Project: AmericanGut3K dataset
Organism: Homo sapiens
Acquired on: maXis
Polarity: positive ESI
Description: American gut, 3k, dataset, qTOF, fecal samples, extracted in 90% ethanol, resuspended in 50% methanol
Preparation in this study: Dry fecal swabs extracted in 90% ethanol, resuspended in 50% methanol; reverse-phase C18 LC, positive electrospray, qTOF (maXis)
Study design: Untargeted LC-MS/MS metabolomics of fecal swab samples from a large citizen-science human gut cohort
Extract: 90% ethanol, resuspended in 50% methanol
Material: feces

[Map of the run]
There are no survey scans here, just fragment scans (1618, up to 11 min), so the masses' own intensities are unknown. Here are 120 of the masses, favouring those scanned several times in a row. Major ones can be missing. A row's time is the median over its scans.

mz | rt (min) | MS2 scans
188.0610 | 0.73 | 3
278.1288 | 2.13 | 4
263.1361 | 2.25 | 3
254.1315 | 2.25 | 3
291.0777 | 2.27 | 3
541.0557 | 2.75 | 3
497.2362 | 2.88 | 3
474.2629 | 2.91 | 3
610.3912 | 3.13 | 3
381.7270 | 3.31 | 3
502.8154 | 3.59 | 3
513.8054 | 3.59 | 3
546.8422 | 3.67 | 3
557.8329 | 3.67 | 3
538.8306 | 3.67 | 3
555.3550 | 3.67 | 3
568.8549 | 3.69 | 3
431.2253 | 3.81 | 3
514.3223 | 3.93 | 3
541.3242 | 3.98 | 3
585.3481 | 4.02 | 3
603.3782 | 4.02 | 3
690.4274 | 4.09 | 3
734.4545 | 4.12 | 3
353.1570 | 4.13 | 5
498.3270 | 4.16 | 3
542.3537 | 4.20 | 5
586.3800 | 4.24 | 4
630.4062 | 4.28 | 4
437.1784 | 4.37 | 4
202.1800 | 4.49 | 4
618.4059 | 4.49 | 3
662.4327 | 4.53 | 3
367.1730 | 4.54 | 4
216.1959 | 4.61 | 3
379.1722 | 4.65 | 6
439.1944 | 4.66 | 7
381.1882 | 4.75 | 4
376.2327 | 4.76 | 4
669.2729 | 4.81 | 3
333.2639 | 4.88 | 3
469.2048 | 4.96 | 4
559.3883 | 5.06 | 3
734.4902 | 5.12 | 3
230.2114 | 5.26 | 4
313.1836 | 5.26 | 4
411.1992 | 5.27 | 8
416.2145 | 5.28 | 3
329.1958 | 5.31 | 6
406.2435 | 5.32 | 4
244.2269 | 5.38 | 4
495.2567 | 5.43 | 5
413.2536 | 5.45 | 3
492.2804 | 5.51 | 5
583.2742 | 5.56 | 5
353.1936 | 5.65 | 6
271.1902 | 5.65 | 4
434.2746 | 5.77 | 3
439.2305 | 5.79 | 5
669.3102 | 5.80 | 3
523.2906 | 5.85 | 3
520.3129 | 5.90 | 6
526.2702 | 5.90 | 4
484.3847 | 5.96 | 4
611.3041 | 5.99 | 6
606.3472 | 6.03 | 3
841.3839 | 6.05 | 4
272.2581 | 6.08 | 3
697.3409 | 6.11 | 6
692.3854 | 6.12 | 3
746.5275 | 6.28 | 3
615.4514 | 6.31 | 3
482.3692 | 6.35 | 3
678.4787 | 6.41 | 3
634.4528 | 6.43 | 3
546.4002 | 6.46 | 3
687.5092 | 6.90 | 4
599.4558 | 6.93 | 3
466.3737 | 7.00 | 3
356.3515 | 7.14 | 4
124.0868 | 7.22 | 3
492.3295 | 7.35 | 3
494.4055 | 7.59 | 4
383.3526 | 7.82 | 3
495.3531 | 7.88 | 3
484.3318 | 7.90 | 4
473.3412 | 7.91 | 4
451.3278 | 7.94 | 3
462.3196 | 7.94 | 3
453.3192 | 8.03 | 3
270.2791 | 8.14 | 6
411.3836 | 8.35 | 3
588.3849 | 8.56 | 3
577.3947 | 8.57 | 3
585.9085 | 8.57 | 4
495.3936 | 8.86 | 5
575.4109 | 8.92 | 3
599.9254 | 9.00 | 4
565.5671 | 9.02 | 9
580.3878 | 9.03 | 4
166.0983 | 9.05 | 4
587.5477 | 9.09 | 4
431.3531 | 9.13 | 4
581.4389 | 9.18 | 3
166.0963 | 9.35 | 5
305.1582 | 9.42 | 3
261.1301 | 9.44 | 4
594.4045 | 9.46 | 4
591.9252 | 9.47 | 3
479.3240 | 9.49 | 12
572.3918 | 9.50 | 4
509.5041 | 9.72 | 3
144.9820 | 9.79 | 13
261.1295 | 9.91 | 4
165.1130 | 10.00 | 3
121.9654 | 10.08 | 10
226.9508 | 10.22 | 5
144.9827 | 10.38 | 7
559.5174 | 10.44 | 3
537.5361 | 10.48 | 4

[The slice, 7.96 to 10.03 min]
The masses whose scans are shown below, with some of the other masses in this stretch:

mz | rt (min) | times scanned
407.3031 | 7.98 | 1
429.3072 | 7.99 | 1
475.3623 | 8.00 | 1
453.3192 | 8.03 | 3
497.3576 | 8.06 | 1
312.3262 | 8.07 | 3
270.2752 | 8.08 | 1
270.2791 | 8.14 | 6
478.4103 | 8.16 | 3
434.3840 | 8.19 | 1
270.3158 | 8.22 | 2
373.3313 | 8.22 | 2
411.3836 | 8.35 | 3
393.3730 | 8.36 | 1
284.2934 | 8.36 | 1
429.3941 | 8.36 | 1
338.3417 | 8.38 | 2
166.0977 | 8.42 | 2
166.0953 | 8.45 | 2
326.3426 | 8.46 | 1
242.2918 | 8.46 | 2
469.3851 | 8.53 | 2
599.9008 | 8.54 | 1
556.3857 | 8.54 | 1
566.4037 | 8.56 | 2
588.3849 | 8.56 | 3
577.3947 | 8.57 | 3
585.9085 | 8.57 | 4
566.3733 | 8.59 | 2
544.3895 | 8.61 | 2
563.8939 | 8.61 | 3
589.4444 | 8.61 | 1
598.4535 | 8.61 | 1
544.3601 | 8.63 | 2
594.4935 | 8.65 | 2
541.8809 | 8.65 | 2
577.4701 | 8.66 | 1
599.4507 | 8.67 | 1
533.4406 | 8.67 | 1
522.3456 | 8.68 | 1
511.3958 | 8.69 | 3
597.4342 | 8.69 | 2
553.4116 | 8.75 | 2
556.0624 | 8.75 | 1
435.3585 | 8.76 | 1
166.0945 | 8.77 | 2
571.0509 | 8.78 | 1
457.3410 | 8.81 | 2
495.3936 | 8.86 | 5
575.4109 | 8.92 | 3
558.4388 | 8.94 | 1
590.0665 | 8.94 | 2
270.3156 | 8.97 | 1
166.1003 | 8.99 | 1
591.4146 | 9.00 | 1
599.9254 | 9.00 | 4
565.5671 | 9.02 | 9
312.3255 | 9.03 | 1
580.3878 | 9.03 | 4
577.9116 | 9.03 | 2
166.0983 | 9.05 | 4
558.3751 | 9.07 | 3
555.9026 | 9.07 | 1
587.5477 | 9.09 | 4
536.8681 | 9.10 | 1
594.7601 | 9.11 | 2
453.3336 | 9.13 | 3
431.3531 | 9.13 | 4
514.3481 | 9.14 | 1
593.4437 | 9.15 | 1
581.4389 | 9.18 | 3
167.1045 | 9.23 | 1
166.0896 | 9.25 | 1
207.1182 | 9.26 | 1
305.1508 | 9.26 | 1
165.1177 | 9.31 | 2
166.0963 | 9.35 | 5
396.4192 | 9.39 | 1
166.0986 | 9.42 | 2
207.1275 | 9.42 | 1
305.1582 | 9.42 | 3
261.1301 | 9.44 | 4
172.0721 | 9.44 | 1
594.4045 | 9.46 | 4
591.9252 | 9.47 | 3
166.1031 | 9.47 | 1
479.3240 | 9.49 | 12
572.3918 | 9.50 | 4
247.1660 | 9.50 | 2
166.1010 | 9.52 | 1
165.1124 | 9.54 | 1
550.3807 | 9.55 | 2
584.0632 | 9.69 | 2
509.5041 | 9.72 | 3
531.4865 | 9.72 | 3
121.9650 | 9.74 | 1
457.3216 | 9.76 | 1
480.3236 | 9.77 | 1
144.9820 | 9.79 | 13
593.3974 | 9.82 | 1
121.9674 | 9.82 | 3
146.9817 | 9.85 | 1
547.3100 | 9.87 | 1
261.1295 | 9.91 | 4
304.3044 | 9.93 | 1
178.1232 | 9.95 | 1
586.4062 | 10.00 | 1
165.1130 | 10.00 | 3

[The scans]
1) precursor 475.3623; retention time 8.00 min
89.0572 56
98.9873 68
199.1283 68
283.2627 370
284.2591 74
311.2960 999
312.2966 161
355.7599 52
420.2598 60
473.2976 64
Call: Best ion formula, uncertain: C26H51O7+. This scan alone may not settle the call.

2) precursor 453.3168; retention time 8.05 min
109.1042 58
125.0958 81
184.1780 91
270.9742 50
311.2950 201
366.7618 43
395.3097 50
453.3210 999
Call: Best ion formula, uncertain: C24H46NaO6+. This ion alone may not settle the call.

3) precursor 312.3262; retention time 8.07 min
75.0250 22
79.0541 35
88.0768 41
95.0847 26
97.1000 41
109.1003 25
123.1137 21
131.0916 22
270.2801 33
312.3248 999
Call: Best ion formula, uncertain: C20H42NO+.

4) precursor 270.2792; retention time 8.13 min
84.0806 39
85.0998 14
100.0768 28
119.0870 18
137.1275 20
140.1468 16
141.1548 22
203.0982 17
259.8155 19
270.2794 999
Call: Best ion formula, uncertain: C17H36NO+. This scan alone may not settle the call.

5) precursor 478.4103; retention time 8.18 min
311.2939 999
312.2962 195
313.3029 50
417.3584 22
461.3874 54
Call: Composition C26H56NO6+; not identified further. Much of the strong signal is not assigned to this ion.

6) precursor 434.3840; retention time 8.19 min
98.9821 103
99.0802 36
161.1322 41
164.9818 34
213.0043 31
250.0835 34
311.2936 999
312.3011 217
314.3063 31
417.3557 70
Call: Composition C24H52NO5+; not identified further. Much of the strong signal is not assigned to this ion.

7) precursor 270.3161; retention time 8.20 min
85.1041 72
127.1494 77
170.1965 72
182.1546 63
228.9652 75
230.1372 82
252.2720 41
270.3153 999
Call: Best ion formula, uncertain: C18H40N+.

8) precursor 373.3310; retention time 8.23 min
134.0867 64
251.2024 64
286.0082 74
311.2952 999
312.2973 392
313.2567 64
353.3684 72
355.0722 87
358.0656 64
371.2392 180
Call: C22H45O4+; most likely C22H44O4 as [M+H]+. No structure assigned. This scan alone may not settle the call.
Assigned peaks: m/z 311.2952 C20H39O2+
Ranked candidates for C22H44O4 [M+H]+: 0.34 2-(2-hydroxyethoxy)ethyl octadecanoate, CCCCCCCCCCCCCCCCCC(=O)OCCOCCO; 0.08 2-(2-hydroxyethoxy)ethyl 16-methylheptadecanoate, CC(C)CCCCCCCCCCCCCCC(=O)OCCOCCO; 0.07 2-(2-hydroxyethoxy)ethyl 2-octyldecanoate, CCCCCCCCC(CCCCCCCC)C(=O)OCCOCCO; 0.51 not listed

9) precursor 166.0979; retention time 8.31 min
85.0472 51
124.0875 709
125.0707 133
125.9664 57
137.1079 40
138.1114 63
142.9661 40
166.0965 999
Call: C8H12N3O+; most likely C8H11N3O as [M+H]+. No structure assigned.
Assigned peaks: m/z 166.0965 C8H12N3O+ precursor; m/z 125.0707 C6H9N2O+; m/z 124.0875 C6H10N3+

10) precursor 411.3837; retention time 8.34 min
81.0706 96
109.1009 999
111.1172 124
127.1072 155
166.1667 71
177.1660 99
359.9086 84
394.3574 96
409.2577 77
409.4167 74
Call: Best ion formula, uncertain: C26H51O3+.
Assigned peaks: m/z 111.1172 C8H15+; m/z 109.1009 C8H13+; m/z 81.0706 C6H9+
Ranked candidates for C26H50O3 [M+H]+: 0.30 4-(oxolan-2-yl)butan-2-yl octadecanoate, CCCCCCCCCCCCCCCCCC(=O)OC(C)CCC1CCCO1; 0.08 6-(oxiran-2-yl)hexyl octadecanoate, CCCCCCCCCCCCCCCCCC(=O)OCCCCCCC1CO1; 0.62 not listed

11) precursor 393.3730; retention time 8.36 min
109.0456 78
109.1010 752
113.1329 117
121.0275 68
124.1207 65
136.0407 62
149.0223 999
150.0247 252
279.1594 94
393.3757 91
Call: Best ion formula, uncertain: C26H49O2+. This scan alone may not settle the call.

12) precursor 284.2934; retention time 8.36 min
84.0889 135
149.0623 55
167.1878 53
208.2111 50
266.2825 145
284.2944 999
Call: Best ion formula, uncertain: C18H38NO+.

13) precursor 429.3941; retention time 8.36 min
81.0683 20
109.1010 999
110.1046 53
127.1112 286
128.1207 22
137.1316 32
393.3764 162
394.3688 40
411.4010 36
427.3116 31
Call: Composition C26H53O4+; not identified further. This scan alone may not settle the call.
Assigned peaks: m/z 127.1112 C8H15O+; m/z 109.1010 C8H13+

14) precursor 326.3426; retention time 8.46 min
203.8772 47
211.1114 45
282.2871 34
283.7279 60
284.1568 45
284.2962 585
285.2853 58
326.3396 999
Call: Composition C21H44NO+; not identified further. This scan alone may not settle the call.

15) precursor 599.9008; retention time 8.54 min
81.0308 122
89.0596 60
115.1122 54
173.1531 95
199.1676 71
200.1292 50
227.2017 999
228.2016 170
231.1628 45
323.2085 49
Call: By mass alone: 115.1122 C7H15O+, 89.0596 C4H9O2+.

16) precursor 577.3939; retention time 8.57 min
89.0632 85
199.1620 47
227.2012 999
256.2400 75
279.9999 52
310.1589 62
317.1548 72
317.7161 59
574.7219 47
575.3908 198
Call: Best ion formula, uncertain: C30H57O10+.
Assigned peaks: m/z 227.2012 C14H27O2+
Ranked candidates for C30H56O10 [M+H]+: 0.37 CCCCCCCCCCCC(O)CC(=O)OC(CCCCCCC)CC(=O)OC1OC(CO)C(O)C(O)C1O; 0.08 C=C(C)C(=O)OCCOCCOCCOCCOCCOCCOCCOC(=O)CCCCCCCCCCC; 0.04 CCCCCCCCCCCC(CC(=O)OC(=O)CC(O)CCCCCCC)OC1OC(CO)C(O)C(O)C1O; 0.51 not listed

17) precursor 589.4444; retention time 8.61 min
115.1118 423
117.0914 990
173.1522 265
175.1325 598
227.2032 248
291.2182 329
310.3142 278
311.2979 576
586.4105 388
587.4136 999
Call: Best ion formula, uncertain: C36H61O6+. This scan alone may not settle the call.

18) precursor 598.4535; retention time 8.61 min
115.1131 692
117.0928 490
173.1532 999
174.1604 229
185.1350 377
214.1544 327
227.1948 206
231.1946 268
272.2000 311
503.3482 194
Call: Best ion formula, uncertain: C30H64NO10+. This scan alone may not settle the call.

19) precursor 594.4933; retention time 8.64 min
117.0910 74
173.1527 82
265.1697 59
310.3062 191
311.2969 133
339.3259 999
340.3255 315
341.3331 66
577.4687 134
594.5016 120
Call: C32H68NO8+; most likely C32H64O8 as [M+NH4]+. No structure assigned. Much of the strong signal is not assigned to this ion.

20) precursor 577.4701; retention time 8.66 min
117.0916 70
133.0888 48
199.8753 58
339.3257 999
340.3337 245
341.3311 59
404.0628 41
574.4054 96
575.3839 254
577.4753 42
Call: Elutes with scan 19, and together they fit one molecule, C32H64O8, as [M+NH4]+ there and [M+H]+ here. So this ion is probably C32H65O8+.
Assigned peaks: m/z 339.3257 C22H43O2+; m/z 117.0916 C6H13O2+
Ranked candidates for C32H64O8 [M+H]+: 0.11 CCCCCCCCCCCCCCCCCC(=O)OCCCCOCCOCCOCCOCCOCCO; 0.10 CCCCCCCCCCCCCCCCCCCC(=O)OCCOCCOCCOCCOCCOCCO (in silico); 0.79 not listed

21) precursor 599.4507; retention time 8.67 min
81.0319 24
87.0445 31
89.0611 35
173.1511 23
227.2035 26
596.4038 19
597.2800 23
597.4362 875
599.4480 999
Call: Appears at about the same time as scan 19, and the two masses fit one molecule, C32H64O8, as [M+NH4]+ there and [M+Na]+ here. That would make the ion C32H64NaO8+.

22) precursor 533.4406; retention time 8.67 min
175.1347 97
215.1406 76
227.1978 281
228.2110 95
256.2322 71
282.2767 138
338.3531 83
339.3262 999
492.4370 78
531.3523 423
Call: C30H61O7+; most likely C30H60O7 as [M+H]+. No structure assigned. This scan alone may not settle the call.
Assigned peaks: m/z 339.3262 C22H43O2+
Ranked candidates for C30H60O7 [M+H]+: 0.13 CCCCCCCCCCCCCCCCCCCC(=O)OCCOCCOCCOCCOCCO (in silico); 0.87 not listed

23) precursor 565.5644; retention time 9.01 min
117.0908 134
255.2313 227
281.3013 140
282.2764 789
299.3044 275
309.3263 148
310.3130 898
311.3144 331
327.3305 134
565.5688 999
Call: Composition C36H73N2O2+; not identified further. This scan alone may not settle the call.

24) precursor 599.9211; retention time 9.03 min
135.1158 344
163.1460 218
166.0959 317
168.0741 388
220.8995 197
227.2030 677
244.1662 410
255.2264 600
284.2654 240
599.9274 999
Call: By mass alone: 135.1158 C10H15+.

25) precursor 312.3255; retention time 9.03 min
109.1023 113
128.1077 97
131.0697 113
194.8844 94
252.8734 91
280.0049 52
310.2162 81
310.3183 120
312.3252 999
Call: Best ion formula, uncertain: C20H42NO+. This scan alone may not settle the call.

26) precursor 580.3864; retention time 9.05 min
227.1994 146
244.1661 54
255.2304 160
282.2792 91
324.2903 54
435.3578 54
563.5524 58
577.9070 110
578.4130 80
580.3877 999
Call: No confident match or formula.

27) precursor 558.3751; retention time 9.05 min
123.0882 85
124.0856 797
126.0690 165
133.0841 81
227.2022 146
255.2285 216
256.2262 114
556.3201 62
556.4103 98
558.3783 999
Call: No confident match or formula.

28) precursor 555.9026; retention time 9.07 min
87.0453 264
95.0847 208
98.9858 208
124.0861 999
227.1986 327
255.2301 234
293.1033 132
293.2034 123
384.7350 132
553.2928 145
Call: By mass alone: 124.0861 C6H10N3+, 95.0847 C7H11+.

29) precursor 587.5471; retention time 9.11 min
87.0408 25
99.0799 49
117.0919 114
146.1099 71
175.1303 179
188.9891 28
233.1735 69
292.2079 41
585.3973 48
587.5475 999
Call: Best ion formula, uncertain: C36H72N2NaO2+. This ion alone may not settle the call.

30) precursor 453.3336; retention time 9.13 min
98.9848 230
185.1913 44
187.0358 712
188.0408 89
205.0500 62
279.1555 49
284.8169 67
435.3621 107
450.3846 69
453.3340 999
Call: Best ion formula, uncertain: C23H50O6P+. This scan alone may not settle the call.
Assigned peaks: m/z 453.3340 C23H50O6P+ precursor; m/z 187.0358 C4H12O6P+; m/z 98.9848 H4O4P+
Ranked candidates for C23H49O6P [M+H]+: 0.08 2,3-dihydroxypropyl icosyl hydrogen phosphate, CCCCCCCCCCCCCCCCCCCCOP(=O)(O)OCC(O)CO; 0.03 CC(C)(CCCCCO)CCCCOCCCCC(C)(C)CCCCOP(=O)(O)O; 0.89 not listed

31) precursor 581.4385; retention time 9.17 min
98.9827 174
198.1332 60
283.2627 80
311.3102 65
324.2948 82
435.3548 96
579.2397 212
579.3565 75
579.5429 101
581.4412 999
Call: Best ion formula, uncertain: C32H62NaO7+. This scan alone may not settle the call.

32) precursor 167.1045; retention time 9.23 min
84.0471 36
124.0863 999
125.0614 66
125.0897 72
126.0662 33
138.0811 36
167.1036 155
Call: By mass alone: 124.0863 C6H10N3+. Formula candidates: C6H11N6+, score 0.35.

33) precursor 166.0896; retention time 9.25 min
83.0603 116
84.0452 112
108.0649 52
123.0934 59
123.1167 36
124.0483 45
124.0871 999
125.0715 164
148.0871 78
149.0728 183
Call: No annotation.

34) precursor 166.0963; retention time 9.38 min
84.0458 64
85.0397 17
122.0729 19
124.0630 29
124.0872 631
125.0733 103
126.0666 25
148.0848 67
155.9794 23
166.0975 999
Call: C8H12N3O+; most likely C8H11N3O as [M+H]+. No structure assigned.
Assigned peaks: m/z 166.0975 C8H12N3O+ precursor; m/z 124.0872 C6H10N3+
Ranked candidates for C8H11N3O [M+H]+: 0.08 CC(=O)Nc1ccc(C)c(N)n1 (in silico); 0.04 CC(=O)Nc1cc(C)cc(N)n1 (in silico); 0.03 CC(=O)Nc1nc(N)ccc1C (in silico); 0.85 not listed

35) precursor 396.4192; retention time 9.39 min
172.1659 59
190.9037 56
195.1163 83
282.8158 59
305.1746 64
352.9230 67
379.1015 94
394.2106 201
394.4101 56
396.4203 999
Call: Best ion formula, uncertain: C26H54NO+. This scan alone may not settle the call.

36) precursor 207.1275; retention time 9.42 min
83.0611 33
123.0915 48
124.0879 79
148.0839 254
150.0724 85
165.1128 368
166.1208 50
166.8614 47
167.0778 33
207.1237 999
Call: No annotation.

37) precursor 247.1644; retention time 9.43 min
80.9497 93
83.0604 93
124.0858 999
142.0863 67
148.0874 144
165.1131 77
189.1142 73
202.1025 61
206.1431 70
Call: Best ion formula, uncertain: C11H23N2O4+. This scan alone may not settle the call. Much of the strong signal is not assigned to this ion.

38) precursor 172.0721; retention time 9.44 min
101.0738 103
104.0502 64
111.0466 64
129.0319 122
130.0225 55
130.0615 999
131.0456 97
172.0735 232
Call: C6H10N3O3+; most likely C6H9N3O3 as [M+H]+. No structure assigned. This scan alone may not settle the call.
Assigned peaks: m/z 131.0456 C4H7N2O3+; m/z 130.0615 C4H8N3O2+

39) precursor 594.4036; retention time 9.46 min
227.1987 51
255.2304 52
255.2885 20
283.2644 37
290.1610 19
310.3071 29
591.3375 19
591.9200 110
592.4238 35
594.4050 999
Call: No annotation.

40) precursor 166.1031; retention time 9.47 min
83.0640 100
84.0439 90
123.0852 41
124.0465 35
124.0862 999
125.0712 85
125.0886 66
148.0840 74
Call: No confident match or formula.

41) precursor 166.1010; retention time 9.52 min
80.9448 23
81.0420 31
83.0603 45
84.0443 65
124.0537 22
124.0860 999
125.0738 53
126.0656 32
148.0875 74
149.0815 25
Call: No confident match or formula.

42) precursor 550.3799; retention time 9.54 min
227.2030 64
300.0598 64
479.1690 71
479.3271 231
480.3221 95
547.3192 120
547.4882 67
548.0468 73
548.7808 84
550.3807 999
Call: Unassigned.

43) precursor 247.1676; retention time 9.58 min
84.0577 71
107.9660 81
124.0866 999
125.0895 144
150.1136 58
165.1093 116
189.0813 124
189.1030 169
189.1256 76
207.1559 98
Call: Best ion formula, uncertain: C12H19N6+.
Assigned peaks: m/z 124.0866 C6H10N3+

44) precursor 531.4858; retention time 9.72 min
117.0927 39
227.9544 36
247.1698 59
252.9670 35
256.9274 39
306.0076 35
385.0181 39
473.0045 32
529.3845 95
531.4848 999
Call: Best ion formula, uncertain: C32H64N2NaO2+. This ion alone may not settle the call.

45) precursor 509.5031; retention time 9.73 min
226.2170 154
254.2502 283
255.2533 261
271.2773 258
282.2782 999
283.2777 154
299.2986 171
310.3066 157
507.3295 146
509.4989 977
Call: No annotation.

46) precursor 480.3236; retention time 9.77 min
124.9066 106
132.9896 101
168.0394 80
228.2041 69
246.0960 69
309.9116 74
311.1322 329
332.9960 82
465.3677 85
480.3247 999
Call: By mass alone: 168.0394 C6H6N3O3+.

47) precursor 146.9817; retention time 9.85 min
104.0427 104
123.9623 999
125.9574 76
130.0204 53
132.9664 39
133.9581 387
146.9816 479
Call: Likely inorganic or metal-containing ion.

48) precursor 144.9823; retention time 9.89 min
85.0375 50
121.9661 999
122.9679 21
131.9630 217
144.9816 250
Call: Likely inorganic or metal-containing ion.

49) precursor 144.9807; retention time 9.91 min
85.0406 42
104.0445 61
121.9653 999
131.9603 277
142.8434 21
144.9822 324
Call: Likely inorganic or metal-containing ion.

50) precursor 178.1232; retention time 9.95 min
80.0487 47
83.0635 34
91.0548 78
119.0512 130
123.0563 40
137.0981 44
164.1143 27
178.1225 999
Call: Best ion formula, uncertain: C11H16NO+.

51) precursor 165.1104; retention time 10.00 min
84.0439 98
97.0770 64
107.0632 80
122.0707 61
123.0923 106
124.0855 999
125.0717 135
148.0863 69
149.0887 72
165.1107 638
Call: No annotation.

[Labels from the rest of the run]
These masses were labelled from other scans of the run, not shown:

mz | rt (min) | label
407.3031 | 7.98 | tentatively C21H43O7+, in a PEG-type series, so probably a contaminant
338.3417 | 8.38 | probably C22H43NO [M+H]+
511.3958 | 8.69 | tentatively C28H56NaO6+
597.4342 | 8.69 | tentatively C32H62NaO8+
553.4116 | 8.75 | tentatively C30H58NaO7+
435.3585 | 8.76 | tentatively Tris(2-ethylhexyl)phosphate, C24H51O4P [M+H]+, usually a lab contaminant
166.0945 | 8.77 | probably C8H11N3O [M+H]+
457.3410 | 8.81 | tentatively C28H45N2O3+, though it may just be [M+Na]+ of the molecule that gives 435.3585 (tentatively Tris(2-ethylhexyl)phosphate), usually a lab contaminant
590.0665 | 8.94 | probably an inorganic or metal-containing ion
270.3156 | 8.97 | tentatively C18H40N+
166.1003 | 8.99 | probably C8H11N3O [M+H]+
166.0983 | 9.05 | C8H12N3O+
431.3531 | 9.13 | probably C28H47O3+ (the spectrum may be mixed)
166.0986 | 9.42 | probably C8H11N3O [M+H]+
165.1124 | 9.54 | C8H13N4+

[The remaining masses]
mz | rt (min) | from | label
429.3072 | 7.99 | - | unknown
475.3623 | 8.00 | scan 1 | tentatively C26H51O7+
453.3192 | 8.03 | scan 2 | tentatively C24H46NaO6+
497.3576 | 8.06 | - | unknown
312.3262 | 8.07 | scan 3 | tentatively C20H42NO+
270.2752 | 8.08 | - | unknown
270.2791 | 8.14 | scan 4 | tentatively C17H36NO+
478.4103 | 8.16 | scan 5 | probably C26H56NO6+ (the spectrum may be mixed)
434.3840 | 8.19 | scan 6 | probably C24H52NO5+ (the spectrum may be mixed)
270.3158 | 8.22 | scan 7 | tentatively C18H40N+
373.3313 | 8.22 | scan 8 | probably C22H44O4 [M+H]+
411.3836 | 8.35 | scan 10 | tentatively C26H51O3+
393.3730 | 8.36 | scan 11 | tentatively C26H49O2+
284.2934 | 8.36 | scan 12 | tentatively C18H38NO+
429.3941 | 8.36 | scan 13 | probably C26H53O4+
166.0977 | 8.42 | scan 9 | probably C8H11N3O [M+H]+
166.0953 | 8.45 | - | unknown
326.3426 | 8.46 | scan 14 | probably C21H44NO+
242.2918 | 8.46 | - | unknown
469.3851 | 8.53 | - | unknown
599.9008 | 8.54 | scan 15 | unknown
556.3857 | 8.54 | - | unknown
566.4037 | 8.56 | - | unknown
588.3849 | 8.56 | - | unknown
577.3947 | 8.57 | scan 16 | tentatively C30H57O10+
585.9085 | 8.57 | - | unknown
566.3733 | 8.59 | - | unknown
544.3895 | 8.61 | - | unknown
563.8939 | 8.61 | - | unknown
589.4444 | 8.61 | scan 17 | tentatively C36H61O6+
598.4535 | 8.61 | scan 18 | tentatively C30H64NO10+
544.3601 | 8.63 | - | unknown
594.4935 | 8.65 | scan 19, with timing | probably [M+NH4]+ of the molecule that gives 577.4701 (C32H64O8)
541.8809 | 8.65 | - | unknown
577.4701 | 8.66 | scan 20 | probably C32H64O8 [M+H]+
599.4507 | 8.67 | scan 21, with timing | probably [M+Na]+ of the molecule that gives 577.4701 (C32H64O8)
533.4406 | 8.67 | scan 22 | probably C30H60O7 [M+H]+
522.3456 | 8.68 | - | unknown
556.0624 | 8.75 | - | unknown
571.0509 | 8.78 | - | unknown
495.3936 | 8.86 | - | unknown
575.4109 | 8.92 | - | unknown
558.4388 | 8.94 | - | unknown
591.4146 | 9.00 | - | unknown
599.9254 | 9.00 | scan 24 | unknown
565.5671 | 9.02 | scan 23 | probably C36H73N2O2+
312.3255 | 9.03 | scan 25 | tentatively C20H42NO+
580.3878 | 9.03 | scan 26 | unknown
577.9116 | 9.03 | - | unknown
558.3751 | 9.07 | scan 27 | unknown
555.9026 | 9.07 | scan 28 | unknown
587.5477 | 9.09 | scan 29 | tentatively C36H72N2NaO2+
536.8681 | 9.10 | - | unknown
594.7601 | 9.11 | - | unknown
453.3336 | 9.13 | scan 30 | tentatively C23H50O6P+
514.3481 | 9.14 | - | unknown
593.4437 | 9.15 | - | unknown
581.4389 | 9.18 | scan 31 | tentatively C32H62NaO7+
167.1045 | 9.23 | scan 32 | unknown
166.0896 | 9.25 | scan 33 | unknown
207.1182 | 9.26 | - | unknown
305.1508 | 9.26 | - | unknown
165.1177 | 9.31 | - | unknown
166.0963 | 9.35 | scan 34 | probably C8H11N3O [M+H]+
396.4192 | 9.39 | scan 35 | tentatively C26H54NO+
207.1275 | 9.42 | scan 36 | unknown
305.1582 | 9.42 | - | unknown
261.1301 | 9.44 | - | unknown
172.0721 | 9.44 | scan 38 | probably C6H9N3O3 [M+H]+
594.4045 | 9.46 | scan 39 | unknown
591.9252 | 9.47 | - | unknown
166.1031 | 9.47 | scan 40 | unknown
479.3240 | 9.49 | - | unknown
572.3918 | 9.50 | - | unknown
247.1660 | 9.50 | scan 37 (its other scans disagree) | tentatively C11H23N2O4+ (the spectrum may be mixed)
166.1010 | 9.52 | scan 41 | unknown
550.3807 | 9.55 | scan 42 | unknown
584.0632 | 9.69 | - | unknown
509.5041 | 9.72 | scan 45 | unknown
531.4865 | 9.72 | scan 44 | tentatively C32H64N2NaO2+
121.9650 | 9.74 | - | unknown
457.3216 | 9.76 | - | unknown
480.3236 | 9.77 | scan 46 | unknown
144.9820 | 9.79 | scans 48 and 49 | probably an inorganic or metal-containing ion
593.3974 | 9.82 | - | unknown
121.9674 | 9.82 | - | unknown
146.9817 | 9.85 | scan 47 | probably an inorganic or metal-containing ion
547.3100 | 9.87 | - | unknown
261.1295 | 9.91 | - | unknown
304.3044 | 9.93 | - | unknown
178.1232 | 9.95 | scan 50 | tentatively C11H16NO+
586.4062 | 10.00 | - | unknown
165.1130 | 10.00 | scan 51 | unknown

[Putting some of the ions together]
- At 8.66 min, 3 masses probably come from one molecule, C32H64O8: 577.4701 [M+H]+, 599.4507 [M+Na]+ and 594.4935 [M+NH4]+.